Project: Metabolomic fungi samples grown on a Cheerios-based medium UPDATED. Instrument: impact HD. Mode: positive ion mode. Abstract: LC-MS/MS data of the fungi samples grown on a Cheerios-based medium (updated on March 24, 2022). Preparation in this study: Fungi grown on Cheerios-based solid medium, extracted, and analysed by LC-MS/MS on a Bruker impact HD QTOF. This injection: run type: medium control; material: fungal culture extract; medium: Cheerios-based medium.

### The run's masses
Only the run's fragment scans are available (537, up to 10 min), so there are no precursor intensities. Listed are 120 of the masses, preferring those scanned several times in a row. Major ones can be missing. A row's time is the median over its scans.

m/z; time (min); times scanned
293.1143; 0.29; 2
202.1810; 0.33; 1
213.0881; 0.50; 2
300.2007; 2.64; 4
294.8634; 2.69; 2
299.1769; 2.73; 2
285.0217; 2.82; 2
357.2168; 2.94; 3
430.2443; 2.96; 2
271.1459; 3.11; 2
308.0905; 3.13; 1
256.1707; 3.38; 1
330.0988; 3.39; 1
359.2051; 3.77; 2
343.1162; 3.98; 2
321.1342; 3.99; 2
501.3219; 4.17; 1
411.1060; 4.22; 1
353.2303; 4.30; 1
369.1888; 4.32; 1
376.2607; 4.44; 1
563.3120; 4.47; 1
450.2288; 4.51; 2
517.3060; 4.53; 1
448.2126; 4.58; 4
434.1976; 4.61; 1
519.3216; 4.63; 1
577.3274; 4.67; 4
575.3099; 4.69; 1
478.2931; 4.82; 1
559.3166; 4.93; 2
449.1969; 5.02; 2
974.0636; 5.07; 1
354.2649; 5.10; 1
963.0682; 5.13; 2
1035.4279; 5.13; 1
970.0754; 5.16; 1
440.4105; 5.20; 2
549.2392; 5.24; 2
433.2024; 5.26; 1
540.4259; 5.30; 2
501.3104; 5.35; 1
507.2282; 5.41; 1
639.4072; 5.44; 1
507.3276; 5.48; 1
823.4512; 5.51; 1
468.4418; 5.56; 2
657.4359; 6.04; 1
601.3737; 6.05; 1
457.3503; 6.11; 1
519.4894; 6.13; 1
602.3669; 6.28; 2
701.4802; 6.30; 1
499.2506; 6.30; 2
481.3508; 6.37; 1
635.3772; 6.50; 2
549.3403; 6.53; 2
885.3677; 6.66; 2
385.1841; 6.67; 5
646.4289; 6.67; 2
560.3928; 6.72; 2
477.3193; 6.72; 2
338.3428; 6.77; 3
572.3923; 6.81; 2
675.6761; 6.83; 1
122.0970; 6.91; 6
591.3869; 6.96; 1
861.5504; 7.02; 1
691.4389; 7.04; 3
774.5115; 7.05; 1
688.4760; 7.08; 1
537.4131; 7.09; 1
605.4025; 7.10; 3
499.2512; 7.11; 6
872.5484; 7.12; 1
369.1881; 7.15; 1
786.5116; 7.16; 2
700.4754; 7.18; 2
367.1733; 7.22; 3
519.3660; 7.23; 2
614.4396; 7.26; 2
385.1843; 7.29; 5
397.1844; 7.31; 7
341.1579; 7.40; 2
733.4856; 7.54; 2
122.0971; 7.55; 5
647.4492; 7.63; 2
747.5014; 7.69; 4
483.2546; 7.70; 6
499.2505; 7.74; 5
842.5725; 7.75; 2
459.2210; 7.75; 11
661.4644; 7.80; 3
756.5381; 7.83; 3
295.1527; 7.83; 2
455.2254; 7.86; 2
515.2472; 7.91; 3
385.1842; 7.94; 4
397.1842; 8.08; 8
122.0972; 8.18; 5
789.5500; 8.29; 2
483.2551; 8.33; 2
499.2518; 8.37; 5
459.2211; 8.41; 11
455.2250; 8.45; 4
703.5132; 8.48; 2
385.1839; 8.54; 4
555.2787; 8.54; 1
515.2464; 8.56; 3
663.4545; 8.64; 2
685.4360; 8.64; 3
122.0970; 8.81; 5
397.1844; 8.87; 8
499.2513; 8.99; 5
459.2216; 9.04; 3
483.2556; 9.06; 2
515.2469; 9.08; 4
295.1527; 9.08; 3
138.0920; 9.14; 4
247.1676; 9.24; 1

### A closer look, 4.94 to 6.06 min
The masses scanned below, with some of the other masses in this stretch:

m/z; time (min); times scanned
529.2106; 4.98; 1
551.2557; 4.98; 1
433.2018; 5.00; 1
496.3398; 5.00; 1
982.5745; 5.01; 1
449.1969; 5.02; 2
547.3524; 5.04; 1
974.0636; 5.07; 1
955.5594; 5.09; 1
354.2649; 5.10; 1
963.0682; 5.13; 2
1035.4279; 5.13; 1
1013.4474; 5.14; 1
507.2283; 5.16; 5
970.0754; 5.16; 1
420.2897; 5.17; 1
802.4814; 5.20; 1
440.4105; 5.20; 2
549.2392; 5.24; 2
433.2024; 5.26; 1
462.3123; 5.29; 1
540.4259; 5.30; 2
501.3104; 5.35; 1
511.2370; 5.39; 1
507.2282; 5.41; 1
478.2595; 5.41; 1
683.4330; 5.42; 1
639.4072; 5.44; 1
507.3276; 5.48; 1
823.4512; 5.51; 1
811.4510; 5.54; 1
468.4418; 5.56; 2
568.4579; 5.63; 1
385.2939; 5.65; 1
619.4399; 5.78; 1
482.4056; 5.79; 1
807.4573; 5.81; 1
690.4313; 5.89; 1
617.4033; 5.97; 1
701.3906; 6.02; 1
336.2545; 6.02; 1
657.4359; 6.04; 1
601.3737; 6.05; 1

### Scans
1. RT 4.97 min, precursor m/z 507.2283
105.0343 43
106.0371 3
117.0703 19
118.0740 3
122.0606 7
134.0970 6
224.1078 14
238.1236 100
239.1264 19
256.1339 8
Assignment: Neutral formula C32H30N2O4 ([M+H]+); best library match Asperphenamate, SMILES O=C(NC(COC(=O)C(Cc1ccccc1)NC(=O)c1ccccc1)Cc1ccccc1)c1ccccc1. Class: Organic acids and derivatives / Carboxylic acids and derivatives.
Peaks: 256.1339 C16H18NO2+; 238.1236 C16H16NO+ (*CC(Cc1ccccc1)NC(=O)c1ccccc1); 224.1078 C15H14NO+ (*C(Cc1ccccc1)NC(=O)c1ccccc1); 134.0970 C9H12N+; 122.0606 C7H8NO+ (*NC(=O)c1ccccc1); 117.0703 C9H9+; 105.0343 C7H5O+ benzoyl

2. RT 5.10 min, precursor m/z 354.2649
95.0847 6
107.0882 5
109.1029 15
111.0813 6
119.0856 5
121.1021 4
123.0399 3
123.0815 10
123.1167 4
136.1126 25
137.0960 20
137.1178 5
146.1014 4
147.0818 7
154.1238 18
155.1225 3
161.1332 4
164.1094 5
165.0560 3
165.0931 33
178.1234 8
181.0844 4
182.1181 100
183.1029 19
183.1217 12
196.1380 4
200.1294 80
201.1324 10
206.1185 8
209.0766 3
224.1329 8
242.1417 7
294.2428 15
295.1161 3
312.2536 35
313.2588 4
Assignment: Ion formula C20H36NO4+; adduct and structure open.
Peaks: 312.2536 C18H34NO3+ (C2H2O lost); 294.2428 C18H32NO2+ (C2H4O2 lost); 200.1294 C10H18NO3+; 183.1029 C10H15O3+; 182.1181 C10H16NO2+; 178.1234 C11H16NO+; 154.1238 C9H16NO+; 147.0818 C10H11O+; 137.0960 C9H13O+; 136.1126 C9H14N+; 123.0815 C8H11O+; 121.1021 C9H13+; 119.0856 C9H11+; 111.0813 C7H11O+

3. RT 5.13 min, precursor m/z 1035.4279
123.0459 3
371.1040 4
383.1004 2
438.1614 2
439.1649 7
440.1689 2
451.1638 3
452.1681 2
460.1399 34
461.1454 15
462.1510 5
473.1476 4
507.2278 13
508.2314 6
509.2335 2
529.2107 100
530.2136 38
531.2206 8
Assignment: Comes out with scan 1, and together they fit one molecule, C32H30N2O4, as [M+H]+ there and [2M+Na]+ here. So this ion is probably C64H60N4NaO8+.

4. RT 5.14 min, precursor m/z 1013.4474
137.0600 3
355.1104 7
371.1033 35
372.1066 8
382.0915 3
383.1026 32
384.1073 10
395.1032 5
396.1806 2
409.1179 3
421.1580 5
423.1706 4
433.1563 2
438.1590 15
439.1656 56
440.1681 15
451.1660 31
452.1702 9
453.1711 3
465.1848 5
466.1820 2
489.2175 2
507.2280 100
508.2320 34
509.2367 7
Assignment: Elutes with scan 1, and the two masses fit one molecule, C32H30N2O4, as [M+H]+ there and [2M+H]+ here. That would make the ion C64H61N4O8+.
Peaks: 438.1590 C24H24NO7+; 371.1033 C22H15N2O4+; 355.1104 C22H15N2O3+

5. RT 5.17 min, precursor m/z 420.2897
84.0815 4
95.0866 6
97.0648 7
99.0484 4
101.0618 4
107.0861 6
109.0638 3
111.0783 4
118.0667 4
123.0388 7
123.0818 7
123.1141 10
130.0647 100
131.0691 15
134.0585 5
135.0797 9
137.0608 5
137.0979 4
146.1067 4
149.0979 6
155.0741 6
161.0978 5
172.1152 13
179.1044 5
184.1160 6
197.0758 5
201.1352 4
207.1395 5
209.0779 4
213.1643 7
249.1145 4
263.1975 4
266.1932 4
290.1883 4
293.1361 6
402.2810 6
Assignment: By mass alone: 149.0979 C10H13O+, 123.0818 C8H11O+, 107.0861 C8H11+, 95.0866 C7H11+. Candidate ion formulas, none certain: C20H42N3O4S+, score 0.27. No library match.

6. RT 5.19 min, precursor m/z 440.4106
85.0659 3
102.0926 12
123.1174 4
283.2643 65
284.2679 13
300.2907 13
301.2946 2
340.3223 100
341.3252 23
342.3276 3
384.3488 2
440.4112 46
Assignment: Likely formula C27H53NO3 ([M+H]+, ion C27H54NO3+).
Chance of each structure for C27H53NO3 [M+H]+: CCCCCCCCCCCCCCCC(=O)OCCN1C(C)(C)CC(O)CC1(C)C (in silico): 20%; not listed: 80%
Peaks: 440.4112 C27H54NO3+ (precursor); 340.3223 C21H42NO2+; 300.2907 C18H38NO2+; 283.2643 C18H35O2+; 123.1174 C9H15+; 102.0926 C5H12NO+

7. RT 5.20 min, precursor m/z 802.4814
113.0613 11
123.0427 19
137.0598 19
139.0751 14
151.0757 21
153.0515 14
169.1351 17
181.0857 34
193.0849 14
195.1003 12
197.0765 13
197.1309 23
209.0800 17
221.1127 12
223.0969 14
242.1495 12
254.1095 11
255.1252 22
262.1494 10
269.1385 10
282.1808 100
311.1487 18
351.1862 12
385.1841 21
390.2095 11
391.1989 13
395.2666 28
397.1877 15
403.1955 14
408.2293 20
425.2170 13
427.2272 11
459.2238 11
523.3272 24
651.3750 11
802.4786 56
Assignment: By mass alone: 169.1351 C9H17N2O+, 113.0613 C6H9O2+. No formula scored well. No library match.

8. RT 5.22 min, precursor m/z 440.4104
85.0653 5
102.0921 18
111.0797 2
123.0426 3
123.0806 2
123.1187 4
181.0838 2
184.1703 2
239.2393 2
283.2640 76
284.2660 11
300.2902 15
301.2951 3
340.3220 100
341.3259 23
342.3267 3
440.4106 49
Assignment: Likely formula C27H53NO3 ([M+H]+, ion C27H54NO3+).
Chance of each structure for C27H53NO3 [M+H]+: CCCCCCCCCCCCCCCC(=O)OCCN1C(C)(C)CC(O)CC1(C)C (in silico): 20%; not listed: 80%
Peaks: 440.4106 C27H54NO3+ (precursor); 340.3220 C21H42NO2+; 300.2902 C18H38NO2+; 283.2640 C18H35O2+; 102.0921 C5H12NO+; 85.0653 C5H9O+

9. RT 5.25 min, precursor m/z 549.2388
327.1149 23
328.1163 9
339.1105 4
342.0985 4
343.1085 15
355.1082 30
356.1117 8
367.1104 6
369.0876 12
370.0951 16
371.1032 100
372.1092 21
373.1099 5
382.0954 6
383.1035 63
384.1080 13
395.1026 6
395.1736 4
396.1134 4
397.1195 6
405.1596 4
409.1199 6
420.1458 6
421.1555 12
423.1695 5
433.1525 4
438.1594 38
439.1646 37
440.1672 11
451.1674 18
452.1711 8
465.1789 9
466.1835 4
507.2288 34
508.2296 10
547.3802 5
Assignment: Best ion formula, uncertain: C34H33N2O5+. Another ion of the same compound would help confirm this.
Peaks: 507.2288 C32H31N2O4+ (C2H2O lost); 451.1674 C28H23N2O4+ (C6H10O lost); 439.1646 C27H23N2O4+; 438.1594 C27H22N2O4+•; 423.1695 C27H23N2O3+; 421.1555 C27H21N2O3+; 409.1199 C25H17N2O4+; 397.1195 C24H17N2O4+; 395.1026 C24H15N2O4+; 383.1035 C23H15N2O4+; 371.1032 C22H15N2O4+; 370.0951 C22H14N2O4+•; 369.0876 C22H13N2O4+; 367.1104 C23H15N2O3+; 355.1082 C22H15N2O3+; 343.1085 C21H15N2O3+; 327.1149 C21H15N2O2+

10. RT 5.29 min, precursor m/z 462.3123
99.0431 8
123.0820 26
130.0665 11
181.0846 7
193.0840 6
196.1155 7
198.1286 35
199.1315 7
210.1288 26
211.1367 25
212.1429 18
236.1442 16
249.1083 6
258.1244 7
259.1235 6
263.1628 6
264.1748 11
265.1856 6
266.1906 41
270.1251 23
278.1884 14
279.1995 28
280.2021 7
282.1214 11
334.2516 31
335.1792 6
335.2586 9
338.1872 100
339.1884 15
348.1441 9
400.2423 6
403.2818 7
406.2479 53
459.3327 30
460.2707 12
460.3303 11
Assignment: Likely echinulin, C=CC(C)(C)c1[nH]c2c(CC=C(C)C)cc(CC=C(C)C)cc2c1CC1N=C(O)C(C)N=C1O (C29H39N3O2, [M+H]+). Class: Carboxylic acids and derivatives.
Chance of each structure for C29H39N3O2 [M+H]+: echinulin, C=CC(C)(C)c1[nH]c2c(CC=C(C)C)cc(CC=C(C)C)cc2c1CC1N=C(O)C(C)N=C1O: 82%; C=CC(C)(C)c1[nH]c2cc(CC=C(C)C)c(CC=C(C)C)cc2c1CC1NC(=O)C(C)NC1=O: 4%; not listed: 14%
Peaks: 400.2423 C26H30N3O+; 338.1872 C20H24N3O2+; 335.1792 C21H23N2O2+; 334.2516 C19H32N3O2+; 279.1995 C20H25N+•; 278.1884 C15H24N3O2+; 270.1251 C15H16N3O2+; 266.1906 C19H24N+; 264.1748 C19H22N+; 259.1235 C18H15N2+; 258.1244 C14H16N3O2+; 236.1442 C17H18N+; 212.1429 C15H18N+; 211.1367 C15H17N+•; 210.1288 C15H16N+; 198.1286 C14H16N+; 130.0665 C9H8N+ indolylmethyl (quinolinium); 123.0820 C8H11O+

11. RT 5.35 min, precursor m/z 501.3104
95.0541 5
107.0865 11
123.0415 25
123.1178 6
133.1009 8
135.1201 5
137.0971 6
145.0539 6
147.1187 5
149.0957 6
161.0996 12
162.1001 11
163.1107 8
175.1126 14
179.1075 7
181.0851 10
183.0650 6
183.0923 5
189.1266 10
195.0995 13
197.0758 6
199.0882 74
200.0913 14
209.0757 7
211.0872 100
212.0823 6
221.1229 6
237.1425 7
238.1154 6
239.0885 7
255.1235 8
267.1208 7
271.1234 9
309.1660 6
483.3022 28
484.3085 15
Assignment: Precursor loses H2O to 483.3022. By mass alone: 147.1187 C11H15+, 123.1178 C9H15+, 107.0865 C8H11+. No formula scored well. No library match.

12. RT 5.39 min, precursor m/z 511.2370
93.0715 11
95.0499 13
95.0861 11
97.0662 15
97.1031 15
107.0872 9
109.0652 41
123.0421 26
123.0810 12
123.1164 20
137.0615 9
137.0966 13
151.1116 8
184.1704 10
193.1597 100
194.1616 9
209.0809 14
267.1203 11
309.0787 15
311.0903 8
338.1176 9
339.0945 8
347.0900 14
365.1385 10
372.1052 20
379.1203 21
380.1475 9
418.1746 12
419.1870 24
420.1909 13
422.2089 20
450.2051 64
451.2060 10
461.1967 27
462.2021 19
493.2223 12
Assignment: By mass alone: 107.0872 C8H11+, 97.0662 C6H9O+, 95.0861 C7H11+. No formula scored well. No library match.

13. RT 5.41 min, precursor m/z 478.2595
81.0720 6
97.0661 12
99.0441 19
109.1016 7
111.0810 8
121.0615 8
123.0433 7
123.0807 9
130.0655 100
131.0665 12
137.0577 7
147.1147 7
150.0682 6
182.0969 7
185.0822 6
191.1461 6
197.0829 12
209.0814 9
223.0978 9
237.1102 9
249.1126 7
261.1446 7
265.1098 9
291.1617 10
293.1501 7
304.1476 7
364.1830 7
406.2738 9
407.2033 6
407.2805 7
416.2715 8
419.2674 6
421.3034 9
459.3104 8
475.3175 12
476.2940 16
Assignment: Best ion formula, uncertain: C29H36NO5+.
Chance of each structure for C29H35NO5 [M+H]+: 1'-O-Acetylpaxilline, CC(=O)OC(C)(C)C1OC2CCC3(C)C(O)(CCC4Cc5c([nH]c6ccccc56)C43C)C2=CC1=O: 44%; not listed: 56%
Peaks: 407.2033 C29H27O2+; 406.2738 C27H36NO2+ (C2O3 lost); 291.1617 C17H23O4+; 265.1098 C14H17O5+; 249.1126 C14H17O4+; 223.0978 C12H15O4+; 185.0822 C9H13O4+; 182.0969 C13H12N+; 130.0655 C9H8N+; 123.0807 C8H11O+; 111.0810 C7H11O+; 109.1016 C8H13+; 99.0441 C5H7O2+; 97.0661 C6H9O+

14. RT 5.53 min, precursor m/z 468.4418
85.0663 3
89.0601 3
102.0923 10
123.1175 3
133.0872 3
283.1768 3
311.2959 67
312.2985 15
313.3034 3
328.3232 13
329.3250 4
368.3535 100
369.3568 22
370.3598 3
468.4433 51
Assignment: [M+H]+ of C29H57NO3; a weak lead is CCCCCCCCCCCCCCCCCC(=O)OCCN1C(C)(C)CC(O)CC1(C)C or something close to it. Class: Fatty Acyls.
Peaks: 468.4433 C29H58NO3+ (precursor); 368.3535 C23H46NO2+; 328.3232 C20H42NO2+; 311.2959 C20H39O2+; 102.0923 C5H12NO+

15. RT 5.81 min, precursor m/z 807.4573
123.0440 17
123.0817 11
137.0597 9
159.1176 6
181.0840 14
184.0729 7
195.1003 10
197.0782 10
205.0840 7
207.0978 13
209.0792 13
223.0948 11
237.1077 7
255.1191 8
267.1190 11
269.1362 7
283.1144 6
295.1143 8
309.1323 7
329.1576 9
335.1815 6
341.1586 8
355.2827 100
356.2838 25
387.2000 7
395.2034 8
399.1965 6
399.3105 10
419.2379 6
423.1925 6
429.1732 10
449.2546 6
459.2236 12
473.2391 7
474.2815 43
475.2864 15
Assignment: By mass alone: 159.1176 C12H15+, 123.0817 C8H11O+. No formula scored well. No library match.

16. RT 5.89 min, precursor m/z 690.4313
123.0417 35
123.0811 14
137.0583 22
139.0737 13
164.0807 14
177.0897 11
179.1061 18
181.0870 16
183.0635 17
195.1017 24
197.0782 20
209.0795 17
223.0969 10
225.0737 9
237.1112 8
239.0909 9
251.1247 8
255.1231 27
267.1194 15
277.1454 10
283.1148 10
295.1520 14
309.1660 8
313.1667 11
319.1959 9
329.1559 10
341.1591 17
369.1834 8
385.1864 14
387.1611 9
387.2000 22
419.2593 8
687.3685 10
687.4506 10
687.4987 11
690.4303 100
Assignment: [M+Na]+ of C35H61N3O9; a weak lead is Enniatin A1, CCC(C)C1C(=O)OC(C(C)C)C(=O)N(C)C(C(C)CC)C(=O)OC(C(C)C)C(=O)N(C)C(C(C)C)C(=O)OC(C(C)C)C(=O)N1C or something close to it. Another ion of the same compound would help confirm this.
Peaks: 690.4303 C35H61N3NaO9+ (precursor); 387.2000 C17H32NaO8+; 319.1959 C22H25NO+•; 313.1667 C16H25O6+; 277.1454 C16H21O4+; 251.1247 C9H19N2O6+; 223.0969 C12H15O4+; 183.0635 C7H12NaO4+; 181.0870 C10H13O3+; 177.0897 C9H14NaO2+; 164.0807 C6H11N3NaO+; 139.0737 C6H12NaO2+; 123.0811 C8H11O+

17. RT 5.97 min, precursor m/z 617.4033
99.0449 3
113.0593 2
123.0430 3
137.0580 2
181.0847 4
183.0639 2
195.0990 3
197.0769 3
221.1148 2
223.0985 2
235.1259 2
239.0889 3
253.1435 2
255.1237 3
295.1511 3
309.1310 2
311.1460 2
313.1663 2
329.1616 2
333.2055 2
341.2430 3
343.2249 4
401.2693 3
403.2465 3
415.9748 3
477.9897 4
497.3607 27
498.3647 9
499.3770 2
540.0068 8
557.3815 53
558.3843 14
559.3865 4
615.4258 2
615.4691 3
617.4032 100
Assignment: Likely formula C34H58O8 ([M+Na]+, ion C34H58NaO8+). Class: Prenol lipids.
Peaks: 617.4032 C34H58NaO8+ (precursor); 557.3815 C32H54NaO6+ (C2H4O2 lost); 497.3607 C30H50NaO4+; 403.2465 C22H36NaO5+; 343.2249 C20H32NaO3+; 255.1237 C13H19O5+; 239.0889 C10H16NaO5+; 223.0985 C12H15O4+; 181.0847 C8H14NaO3+; 99.0449 C5H7O2+

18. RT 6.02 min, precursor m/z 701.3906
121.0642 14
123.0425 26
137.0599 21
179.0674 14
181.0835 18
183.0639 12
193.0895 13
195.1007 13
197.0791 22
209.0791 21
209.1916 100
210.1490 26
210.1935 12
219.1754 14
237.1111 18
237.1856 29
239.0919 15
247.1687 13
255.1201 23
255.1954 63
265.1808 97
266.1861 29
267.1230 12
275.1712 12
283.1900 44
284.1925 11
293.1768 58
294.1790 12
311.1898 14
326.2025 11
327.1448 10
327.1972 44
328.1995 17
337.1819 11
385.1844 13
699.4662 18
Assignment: Candidate ion formulas, none certain: C38H52F3N4O5+, score 0.24. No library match.

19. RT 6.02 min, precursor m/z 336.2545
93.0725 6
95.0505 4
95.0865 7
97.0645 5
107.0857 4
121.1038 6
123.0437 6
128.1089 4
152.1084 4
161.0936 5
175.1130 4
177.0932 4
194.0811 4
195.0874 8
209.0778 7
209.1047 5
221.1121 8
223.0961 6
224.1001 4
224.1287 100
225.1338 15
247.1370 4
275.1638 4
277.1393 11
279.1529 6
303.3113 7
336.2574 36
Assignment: Likely formula C20H33NO3 ([M+H]+, ion C20H34NO3+).
Peaks: 336.2574 C20H34NO3+ (precursor); 224.1287 C12H18NO3+; 175.1130 C12H15O+; 97.0645 C6H9O+; 95.0865 C7H11+

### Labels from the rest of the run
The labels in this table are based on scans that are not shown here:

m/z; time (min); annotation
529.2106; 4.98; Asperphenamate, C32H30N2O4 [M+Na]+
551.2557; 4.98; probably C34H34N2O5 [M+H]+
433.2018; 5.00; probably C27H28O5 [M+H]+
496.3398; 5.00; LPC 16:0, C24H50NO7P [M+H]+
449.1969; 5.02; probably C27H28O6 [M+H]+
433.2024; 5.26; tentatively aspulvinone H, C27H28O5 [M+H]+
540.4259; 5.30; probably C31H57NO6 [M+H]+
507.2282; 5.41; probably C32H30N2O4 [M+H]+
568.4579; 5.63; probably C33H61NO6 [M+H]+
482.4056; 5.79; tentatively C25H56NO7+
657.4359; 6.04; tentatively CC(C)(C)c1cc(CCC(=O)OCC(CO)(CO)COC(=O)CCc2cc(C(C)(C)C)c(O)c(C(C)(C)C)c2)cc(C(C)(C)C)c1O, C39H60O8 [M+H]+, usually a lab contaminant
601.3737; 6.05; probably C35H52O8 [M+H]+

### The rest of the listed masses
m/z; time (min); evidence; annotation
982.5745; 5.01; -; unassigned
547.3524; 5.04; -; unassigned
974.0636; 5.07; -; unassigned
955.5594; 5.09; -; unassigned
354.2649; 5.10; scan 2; C20H36NO4+
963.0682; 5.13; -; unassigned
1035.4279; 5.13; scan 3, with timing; probably [2M+Na]+ of the molecule that gives 507.2283 (putatively Asperphenamate)
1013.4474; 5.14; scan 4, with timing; probably [2M+H]+ of the molecule that gives 507.2283 (putatively Asperphenamate)
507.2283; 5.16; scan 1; putatively Asperphenamate, C32H30N2O4 [M+H]+
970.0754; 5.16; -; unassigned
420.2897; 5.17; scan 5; unassigned
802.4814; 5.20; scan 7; unassigned
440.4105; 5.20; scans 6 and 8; probably C27H53NO3 [M+H]+
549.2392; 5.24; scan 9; tentatively C34H33N2O5+
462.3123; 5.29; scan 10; likely echinulin, C29H39N3O2 [M+H]+
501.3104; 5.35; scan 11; unassigned
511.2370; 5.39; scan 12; unassigned
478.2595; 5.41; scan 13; tentatively C29H36NO5+
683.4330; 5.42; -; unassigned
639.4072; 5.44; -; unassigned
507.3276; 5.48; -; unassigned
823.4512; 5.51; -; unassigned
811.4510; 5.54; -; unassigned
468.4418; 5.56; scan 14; tentatively CCCCCCCCCCCCCCCCCC(=O)OCCN1C(C)(C)CC(O)CC1(C)C or an isomer, C29H57NO3 [M+H]+, usually a lab contaminant
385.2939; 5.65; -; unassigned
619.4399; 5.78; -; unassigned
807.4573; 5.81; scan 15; unassigned
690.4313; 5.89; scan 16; tentatively Enniatin A1 or an isomer, C35H61N3O9 [M+Na]+
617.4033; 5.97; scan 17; probably C34H58O8 [M+Na]+
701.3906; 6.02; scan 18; unassigned
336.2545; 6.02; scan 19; probably C20H33NO3 [M+H]+

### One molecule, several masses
- At 5.16 min, 3 masses probably come from one molecule, putatively Asperphenamate (C32H30N2O4): 507.2283 [M+H]+, 1013.4474 [2M+H]+ and 1035.4279 [2M+Na]+.